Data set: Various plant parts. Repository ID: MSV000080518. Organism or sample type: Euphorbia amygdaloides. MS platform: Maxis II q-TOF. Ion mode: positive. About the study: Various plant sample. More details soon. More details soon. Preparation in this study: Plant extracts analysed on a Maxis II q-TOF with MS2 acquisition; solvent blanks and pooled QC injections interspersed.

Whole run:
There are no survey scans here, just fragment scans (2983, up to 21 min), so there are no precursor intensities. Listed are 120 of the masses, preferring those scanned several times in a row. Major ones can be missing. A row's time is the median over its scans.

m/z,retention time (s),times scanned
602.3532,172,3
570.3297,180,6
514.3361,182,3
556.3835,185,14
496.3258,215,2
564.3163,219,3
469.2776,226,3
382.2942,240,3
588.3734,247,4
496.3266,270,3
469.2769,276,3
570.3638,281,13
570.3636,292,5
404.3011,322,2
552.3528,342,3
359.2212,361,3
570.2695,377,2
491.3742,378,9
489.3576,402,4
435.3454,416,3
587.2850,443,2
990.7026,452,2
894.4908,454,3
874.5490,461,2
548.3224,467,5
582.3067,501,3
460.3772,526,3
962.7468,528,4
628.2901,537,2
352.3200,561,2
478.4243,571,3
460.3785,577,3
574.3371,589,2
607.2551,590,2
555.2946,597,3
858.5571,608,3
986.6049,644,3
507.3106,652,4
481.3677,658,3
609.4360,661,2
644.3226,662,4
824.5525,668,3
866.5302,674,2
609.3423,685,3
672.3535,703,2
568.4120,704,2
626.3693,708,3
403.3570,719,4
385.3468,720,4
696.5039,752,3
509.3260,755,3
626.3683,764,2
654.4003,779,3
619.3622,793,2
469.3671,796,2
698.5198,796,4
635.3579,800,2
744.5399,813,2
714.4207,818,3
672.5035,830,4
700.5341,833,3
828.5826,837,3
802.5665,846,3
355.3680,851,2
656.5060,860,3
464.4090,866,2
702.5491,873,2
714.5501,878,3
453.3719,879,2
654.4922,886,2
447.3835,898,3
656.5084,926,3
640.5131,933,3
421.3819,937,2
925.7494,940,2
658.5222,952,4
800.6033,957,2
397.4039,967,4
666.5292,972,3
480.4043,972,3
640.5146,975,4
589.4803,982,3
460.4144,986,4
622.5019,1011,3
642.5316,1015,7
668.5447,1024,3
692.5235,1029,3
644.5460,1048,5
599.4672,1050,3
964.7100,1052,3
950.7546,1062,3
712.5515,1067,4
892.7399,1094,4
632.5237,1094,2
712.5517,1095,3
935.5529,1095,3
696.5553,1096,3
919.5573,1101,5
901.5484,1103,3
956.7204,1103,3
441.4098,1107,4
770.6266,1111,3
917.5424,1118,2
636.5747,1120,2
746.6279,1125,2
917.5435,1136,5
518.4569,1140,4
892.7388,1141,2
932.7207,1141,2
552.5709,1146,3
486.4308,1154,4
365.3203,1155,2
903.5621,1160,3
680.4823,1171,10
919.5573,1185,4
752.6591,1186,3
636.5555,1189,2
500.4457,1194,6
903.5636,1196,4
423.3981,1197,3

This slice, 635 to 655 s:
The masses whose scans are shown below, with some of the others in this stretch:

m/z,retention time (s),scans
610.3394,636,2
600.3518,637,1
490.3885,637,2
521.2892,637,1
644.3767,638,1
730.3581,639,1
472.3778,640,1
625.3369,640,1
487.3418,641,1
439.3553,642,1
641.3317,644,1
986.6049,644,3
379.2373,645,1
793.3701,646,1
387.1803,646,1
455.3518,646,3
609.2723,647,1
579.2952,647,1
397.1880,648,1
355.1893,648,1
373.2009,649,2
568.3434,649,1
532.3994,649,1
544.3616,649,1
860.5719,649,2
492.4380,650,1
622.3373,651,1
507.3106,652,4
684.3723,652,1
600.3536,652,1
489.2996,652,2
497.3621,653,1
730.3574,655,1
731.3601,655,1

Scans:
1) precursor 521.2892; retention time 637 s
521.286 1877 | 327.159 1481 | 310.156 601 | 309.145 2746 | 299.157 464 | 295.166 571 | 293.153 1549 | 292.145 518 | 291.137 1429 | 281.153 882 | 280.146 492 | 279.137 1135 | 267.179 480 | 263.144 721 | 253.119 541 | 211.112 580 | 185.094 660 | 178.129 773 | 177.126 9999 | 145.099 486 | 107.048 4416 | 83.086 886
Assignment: Best ion formula, uncertain: C32H41O6+.
Fragment ions: 83.086 C6H11+; 107.048 C7H7O+; 177.126 C12H17O+; 185.094 C13H13O+; 267.179 C12H27O6+; 279.137 C19H19O2+; 281.153 C19H21O2+; 291.137 C20H19O2+; 293.153 C20H21O2+; 521.286 precursor

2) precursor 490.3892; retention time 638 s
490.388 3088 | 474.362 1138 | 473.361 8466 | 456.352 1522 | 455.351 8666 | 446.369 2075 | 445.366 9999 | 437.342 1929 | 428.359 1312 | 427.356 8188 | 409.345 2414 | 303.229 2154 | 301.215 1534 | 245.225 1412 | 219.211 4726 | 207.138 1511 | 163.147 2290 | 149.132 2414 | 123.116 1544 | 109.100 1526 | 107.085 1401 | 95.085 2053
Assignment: Composition C30H52NO4+; not identified further.
Fragment ions: 95.085 C7H11+; 107.085 C8H11+; 123.116 C9H15+; 149.132 C11H17+; 163.147 C12H19+; 245.225 C18H29+; 301.215 C20H29O2+; 303.229 C20H31O2+; 409.345 C29H45O+; 427.356 C29H47O2+ (CH5NO2 lost); 445.366 C29H49O3+ (CH3NO lost); 455.351 C30H47O3+ (H2O + NH3 lost); 473.361 C30H49O4+ (NH3 lost); 490.388 precursor

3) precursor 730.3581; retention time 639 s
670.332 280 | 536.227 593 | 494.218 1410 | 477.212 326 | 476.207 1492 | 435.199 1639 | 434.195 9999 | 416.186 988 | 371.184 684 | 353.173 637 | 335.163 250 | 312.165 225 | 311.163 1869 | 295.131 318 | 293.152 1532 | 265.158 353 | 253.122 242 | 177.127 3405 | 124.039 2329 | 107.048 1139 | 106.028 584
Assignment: Formula candidates: C37H57NNaO10S+, score 0.08. Low-mass fragments fit 124.039 C6H6NO2+.

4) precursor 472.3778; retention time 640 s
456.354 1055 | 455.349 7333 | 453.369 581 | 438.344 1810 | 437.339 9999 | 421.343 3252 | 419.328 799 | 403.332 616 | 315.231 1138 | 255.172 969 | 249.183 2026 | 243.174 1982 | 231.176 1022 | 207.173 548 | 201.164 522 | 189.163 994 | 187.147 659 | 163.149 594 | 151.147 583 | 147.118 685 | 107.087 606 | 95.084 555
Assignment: Composition C30H50NO3+; not identified further.
Fragment ions: 151.147 C11H19+; 187.147 C14H19+; 189.163 C14H21+; 207.173 C14H23O+; 243.174 C17H23O+; 249.183 C16H25O2+; 255.172 C18H23O+; 315.231 C21H31O2+; 419.328 C30H43O+ (2 H2O + NH3 lost); 437.339 C30H45O2+ (H2O + NH3 lost); 455.349 C30H47O3+ (NH3 lost)

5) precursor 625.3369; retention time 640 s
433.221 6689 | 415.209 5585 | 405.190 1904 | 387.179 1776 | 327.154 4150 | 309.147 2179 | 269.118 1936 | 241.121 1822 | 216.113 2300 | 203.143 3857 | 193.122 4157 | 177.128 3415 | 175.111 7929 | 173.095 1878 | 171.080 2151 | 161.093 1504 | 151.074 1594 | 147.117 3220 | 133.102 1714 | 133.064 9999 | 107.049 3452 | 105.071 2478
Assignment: Best ion formula, uncertain: C36H49O9+.
Fragment ions: 107.049 C7H7O+; 133.064 C9H9O+; 151.074 C9H11O2+; 171.080 C12H11O+; 173.095 C12H13O+; 175.111 C12H15O+; 193.122 C12H17O2+; 203.143 C14H19O+; 216.113 C14H16O2+•; 241.121 C16H17O2+; 309.147 C20H21O3+; 387.179 C22H27O6+; 405.190 C22H29O7+; 415.209 C24H31O6+; 433.221 C24H33O7+

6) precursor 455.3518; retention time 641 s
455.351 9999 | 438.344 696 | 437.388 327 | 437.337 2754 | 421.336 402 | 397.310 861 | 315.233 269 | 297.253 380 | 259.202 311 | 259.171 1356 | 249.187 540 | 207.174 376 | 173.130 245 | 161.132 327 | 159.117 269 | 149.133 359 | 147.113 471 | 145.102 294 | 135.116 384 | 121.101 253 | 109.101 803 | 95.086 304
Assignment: Composition C30H47O3+; not identified further.

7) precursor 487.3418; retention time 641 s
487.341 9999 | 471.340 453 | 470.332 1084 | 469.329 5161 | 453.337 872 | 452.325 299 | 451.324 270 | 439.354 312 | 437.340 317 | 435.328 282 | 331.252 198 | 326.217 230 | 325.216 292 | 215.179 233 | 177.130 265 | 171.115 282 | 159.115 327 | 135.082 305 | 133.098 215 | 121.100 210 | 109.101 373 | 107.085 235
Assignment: Ion C30H47O5+, likely [M+H]+ of C30H46O5; structure open.
Fragment ions: 107.085 C8H11+; 109.101 C8H13+; 159.115 C12H15+; 171.115 C13H15+; 215.179 C16H23+; 325.216 C22H29O2+; 469.329 C30H45O4+ (H2O lost); 487.341 precursor

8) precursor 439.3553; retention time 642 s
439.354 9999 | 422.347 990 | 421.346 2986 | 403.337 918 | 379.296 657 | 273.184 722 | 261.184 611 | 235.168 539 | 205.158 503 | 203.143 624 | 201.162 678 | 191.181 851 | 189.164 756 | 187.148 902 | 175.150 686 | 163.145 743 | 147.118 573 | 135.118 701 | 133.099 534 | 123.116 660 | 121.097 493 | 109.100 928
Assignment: Composition C30H47O2+; not identified further.

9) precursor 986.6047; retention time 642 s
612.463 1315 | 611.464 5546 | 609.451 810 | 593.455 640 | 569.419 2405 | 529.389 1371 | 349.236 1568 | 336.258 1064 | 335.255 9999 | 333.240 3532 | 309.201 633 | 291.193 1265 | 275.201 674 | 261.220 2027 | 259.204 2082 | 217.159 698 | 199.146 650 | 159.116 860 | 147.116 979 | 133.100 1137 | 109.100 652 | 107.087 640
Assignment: Low-mass fragments fit 159.116 C12H15+, 147.116 C11H15+, 109.100 C8H13+.

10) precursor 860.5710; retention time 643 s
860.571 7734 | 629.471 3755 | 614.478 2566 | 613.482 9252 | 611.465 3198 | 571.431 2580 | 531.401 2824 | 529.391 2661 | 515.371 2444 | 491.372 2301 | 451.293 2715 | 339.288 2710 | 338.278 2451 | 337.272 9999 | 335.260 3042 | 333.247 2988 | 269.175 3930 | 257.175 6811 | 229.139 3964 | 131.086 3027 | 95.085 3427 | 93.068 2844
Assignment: Low-mass fragments fit 95.085 C7H11+.

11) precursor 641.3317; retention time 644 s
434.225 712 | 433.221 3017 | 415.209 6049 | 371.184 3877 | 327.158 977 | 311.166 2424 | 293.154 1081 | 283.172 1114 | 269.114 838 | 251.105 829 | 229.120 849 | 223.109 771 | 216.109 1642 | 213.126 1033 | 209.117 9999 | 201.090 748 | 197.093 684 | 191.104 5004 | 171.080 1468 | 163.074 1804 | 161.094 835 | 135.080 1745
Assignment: Low-mass fragments fit 135.080 C9H11O+.

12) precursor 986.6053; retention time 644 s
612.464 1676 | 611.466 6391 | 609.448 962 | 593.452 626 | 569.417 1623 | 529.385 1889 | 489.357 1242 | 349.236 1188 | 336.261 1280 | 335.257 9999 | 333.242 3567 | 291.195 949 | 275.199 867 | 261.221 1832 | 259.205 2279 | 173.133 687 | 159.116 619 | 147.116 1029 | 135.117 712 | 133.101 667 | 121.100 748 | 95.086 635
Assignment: Low-mass fragments fit 159.116 C12H15+, 147.116 C11H15+, 135.117 C10H15+, 95.086 C7H11+.

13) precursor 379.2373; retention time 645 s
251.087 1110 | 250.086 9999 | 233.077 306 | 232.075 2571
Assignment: [M+NH4]+ of C24H27NO2; best candidate, uncertain: Octocrylene, CCCCC(CC)COC(=O)C(C#N)=C(c1ccccc1)c1ccccc1.
Fragment ions: 250.086 C16H12NO2+
Possible structures for C24H27NO2 [M+NH4]+ (probability): Octocrylene, CCCCC(CC)COC(=O)C(C#N)=C(c1ccccc1)c1ccccc1 65%; none of these 35%

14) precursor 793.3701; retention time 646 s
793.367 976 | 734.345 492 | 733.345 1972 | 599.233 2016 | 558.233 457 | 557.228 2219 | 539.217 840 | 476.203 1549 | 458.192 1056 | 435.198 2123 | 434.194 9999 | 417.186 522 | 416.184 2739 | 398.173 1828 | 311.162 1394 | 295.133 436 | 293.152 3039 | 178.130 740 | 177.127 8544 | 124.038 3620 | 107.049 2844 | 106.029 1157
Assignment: Precursor loses C2H4O2 to 733.345. Low-mass fragments fit 107.049 C7H7O+.

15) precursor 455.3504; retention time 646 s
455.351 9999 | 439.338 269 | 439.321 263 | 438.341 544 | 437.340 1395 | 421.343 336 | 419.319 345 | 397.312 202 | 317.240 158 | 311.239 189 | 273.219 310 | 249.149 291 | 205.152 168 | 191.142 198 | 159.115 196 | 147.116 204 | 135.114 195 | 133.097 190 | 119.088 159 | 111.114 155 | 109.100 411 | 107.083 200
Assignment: Composition C30H47O3+; not identified further.

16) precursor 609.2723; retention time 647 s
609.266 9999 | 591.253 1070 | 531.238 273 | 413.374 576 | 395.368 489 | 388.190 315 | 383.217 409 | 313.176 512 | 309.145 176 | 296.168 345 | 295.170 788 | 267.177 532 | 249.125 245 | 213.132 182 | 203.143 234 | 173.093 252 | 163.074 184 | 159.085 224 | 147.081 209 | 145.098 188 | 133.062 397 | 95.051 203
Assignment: No confident match or formula.

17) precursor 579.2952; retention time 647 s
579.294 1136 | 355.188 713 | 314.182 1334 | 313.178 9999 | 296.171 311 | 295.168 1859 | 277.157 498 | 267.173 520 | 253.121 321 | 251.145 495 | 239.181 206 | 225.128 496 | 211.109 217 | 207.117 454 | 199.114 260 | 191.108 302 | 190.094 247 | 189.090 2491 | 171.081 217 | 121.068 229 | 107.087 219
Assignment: Best ion formula, uncertain: C34H43O8+.
Fragment ions: 189.090 C12H13O2+; 267.173 C19H23O+; 277.157 C20H21O+; 295.168 C20H23O2+; 313.178 C20H25O3+; 355.188 C22H27O4+; 579.294 precursor

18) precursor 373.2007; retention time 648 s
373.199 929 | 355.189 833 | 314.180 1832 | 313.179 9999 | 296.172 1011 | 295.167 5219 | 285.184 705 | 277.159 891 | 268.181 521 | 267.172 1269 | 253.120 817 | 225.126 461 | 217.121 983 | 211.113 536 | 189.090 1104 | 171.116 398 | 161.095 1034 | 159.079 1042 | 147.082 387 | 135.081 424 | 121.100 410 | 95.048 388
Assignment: Composition C22H29O5+; not identified further.
Fragment ions: 159.079 C11H11O+; 161.095 C11H13O+; 189.090 C12H13O2+; 217.121 C14H17O2+; 225.126 C16H17O+; 253.120 C17H17O2+; 267.172 C19H23O+; 277.159 C20H21O+; 285.184 C19H25O2+ (C3H4O3 lost); 295.167 C20H23O2+ (C2H6O3 lost); 313.179 C20H25O3+ (C2H4O2 lost); 355.189 C22H27O4+ (H2O lost); 373.199 precursor

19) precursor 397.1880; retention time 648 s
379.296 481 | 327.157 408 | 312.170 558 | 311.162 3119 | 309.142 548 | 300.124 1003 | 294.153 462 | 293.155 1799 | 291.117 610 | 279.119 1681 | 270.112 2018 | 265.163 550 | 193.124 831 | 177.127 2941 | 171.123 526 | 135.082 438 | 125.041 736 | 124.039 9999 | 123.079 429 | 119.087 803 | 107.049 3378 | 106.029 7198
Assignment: Low-mass fragments fit 171.123 C7H15N4O+, 124.039 C6H6NO2+, 107.049 C7H7O+.

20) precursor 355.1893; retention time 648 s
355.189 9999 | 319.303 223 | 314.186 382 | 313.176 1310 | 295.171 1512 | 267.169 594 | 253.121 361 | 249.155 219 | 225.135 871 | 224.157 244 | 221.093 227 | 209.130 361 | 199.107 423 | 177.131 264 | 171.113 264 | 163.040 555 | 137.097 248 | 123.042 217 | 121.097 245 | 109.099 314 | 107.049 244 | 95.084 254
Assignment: Best ion formula, uncertain: C22H27O4+.

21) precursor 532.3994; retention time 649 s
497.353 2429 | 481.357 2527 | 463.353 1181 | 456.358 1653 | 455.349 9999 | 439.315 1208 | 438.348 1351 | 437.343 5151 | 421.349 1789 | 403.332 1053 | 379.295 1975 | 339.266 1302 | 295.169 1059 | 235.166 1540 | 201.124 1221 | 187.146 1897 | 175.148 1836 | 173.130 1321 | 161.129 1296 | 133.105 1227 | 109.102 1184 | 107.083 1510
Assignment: Best ion formula, uncertain: C32H54NO5+. A better scan would help confirm this.

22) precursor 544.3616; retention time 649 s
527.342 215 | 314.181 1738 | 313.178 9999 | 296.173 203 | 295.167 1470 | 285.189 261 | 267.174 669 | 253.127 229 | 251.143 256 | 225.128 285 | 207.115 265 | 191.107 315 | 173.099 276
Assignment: Best ion formula, uncertain: C32H50NO6+.
Fragment ions: 295.167 C20H23O2+; 313.178 C20H25O3+

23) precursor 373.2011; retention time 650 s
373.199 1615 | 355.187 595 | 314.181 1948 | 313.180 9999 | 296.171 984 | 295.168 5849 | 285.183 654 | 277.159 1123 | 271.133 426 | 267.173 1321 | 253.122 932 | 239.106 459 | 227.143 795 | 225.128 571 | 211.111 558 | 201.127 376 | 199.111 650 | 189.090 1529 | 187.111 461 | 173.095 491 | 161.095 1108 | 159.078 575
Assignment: Composition C22H29O5+; not identified further.
Fragment ions: 161.095 C11H13O+; 173.095 C12H13O+; 187.111 C13H15O+; 189.090 C12H13O2+; 199.111 C14H15O+; 211.111 C15H15O+; 227.143 C16H19O+; 239.106 C16H15O2+; 253.122 C17H17O2+; 267.173 C19H23O+; 271.133 C17H19O3+; 285.183 C19H25O2+ (C3H4O3 lost); 295.168 C20H23O2+ (C2H6O3 lost); 313.180 C20H25O3+ (C2H4O2 lost); 355.187 C22H27O4+ (H2O lost); 373.199 precursor

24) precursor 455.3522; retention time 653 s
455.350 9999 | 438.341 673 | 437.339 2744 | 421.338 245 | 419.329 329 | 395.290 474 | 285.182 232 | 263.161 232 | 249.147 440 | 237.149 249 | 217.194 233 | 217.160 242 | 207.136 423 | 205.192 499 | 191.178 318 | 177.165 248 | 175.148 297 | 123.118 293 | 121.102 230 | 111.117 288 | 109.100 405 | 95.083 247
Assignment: Composition C30H47O3+; not identified further.
Fragment ions: 109.100 C8H13+; 111.117 C8H15+; 175.148 C13H19+; 191.178 C14H23+; 207.136 C13H19O2+; 217.194 C16H25+; 249.147 C15H21O3+; 285.182 C19H25O2+; 419.329 C30H43O+ (2 H2O lost); 437.339 C30H45O2+ (H2O lost); 455.350 precursor

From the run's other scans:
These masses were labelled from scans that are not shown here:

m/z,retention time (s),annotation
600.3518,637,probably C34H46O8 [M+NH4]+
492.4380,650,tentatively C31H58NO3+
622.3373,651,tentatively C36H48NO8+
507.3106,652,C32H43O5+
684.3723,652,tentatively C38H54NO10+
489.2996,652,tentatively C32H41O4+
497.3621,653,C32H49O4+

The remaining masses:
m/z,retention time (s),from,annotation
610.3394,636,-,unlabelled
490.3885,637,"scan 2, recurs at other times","C30H52NO4+ (perhaps background, or a peak's tail)"
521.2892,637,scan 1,tentatively C32H41O6+
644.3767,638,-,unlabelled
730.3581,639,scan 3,unlabelled
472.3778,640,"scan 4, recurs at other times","C30H50NO3+ (perhaps background, or a peak's tail)"
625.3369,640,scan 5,tentatively C36H49O9+
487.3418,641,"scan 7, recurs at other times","probably C30H46O5 [M+H]+ (perhaps background, or a peak's tail)"
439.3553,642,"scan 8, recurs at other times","probably C30H47O2+ (perhaps background, or a peak's tail)"
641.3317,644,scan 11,unlabelled
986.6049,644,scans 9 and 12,unlabelled
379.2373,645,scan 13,"tentatively Octocrylene, C24H27NO2 [M+NH4]+, usually a lab contaminant"
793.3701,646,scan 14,unlabelled
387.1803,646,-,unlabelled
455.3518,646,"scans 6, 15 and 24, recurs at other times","probably C30H47O3+ (perhaps background, or a peak's tail)"
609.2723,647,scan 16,unlabelled
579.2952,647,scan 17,tentatively C34H43O8+
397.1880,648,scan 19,unlabelled
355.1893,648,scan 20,tentatively C22H27O4+
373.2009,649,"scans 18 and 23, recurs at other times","C22H29O5+ (perhaps background, or a peak's tail)"
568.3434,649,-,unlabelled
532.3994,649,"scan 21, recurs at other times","tentatively C32H54NO5+ (perhaps background, or a peak's tail)"
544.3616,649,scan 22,tentatively C32H50NO6+
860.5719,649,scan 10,unlabelled
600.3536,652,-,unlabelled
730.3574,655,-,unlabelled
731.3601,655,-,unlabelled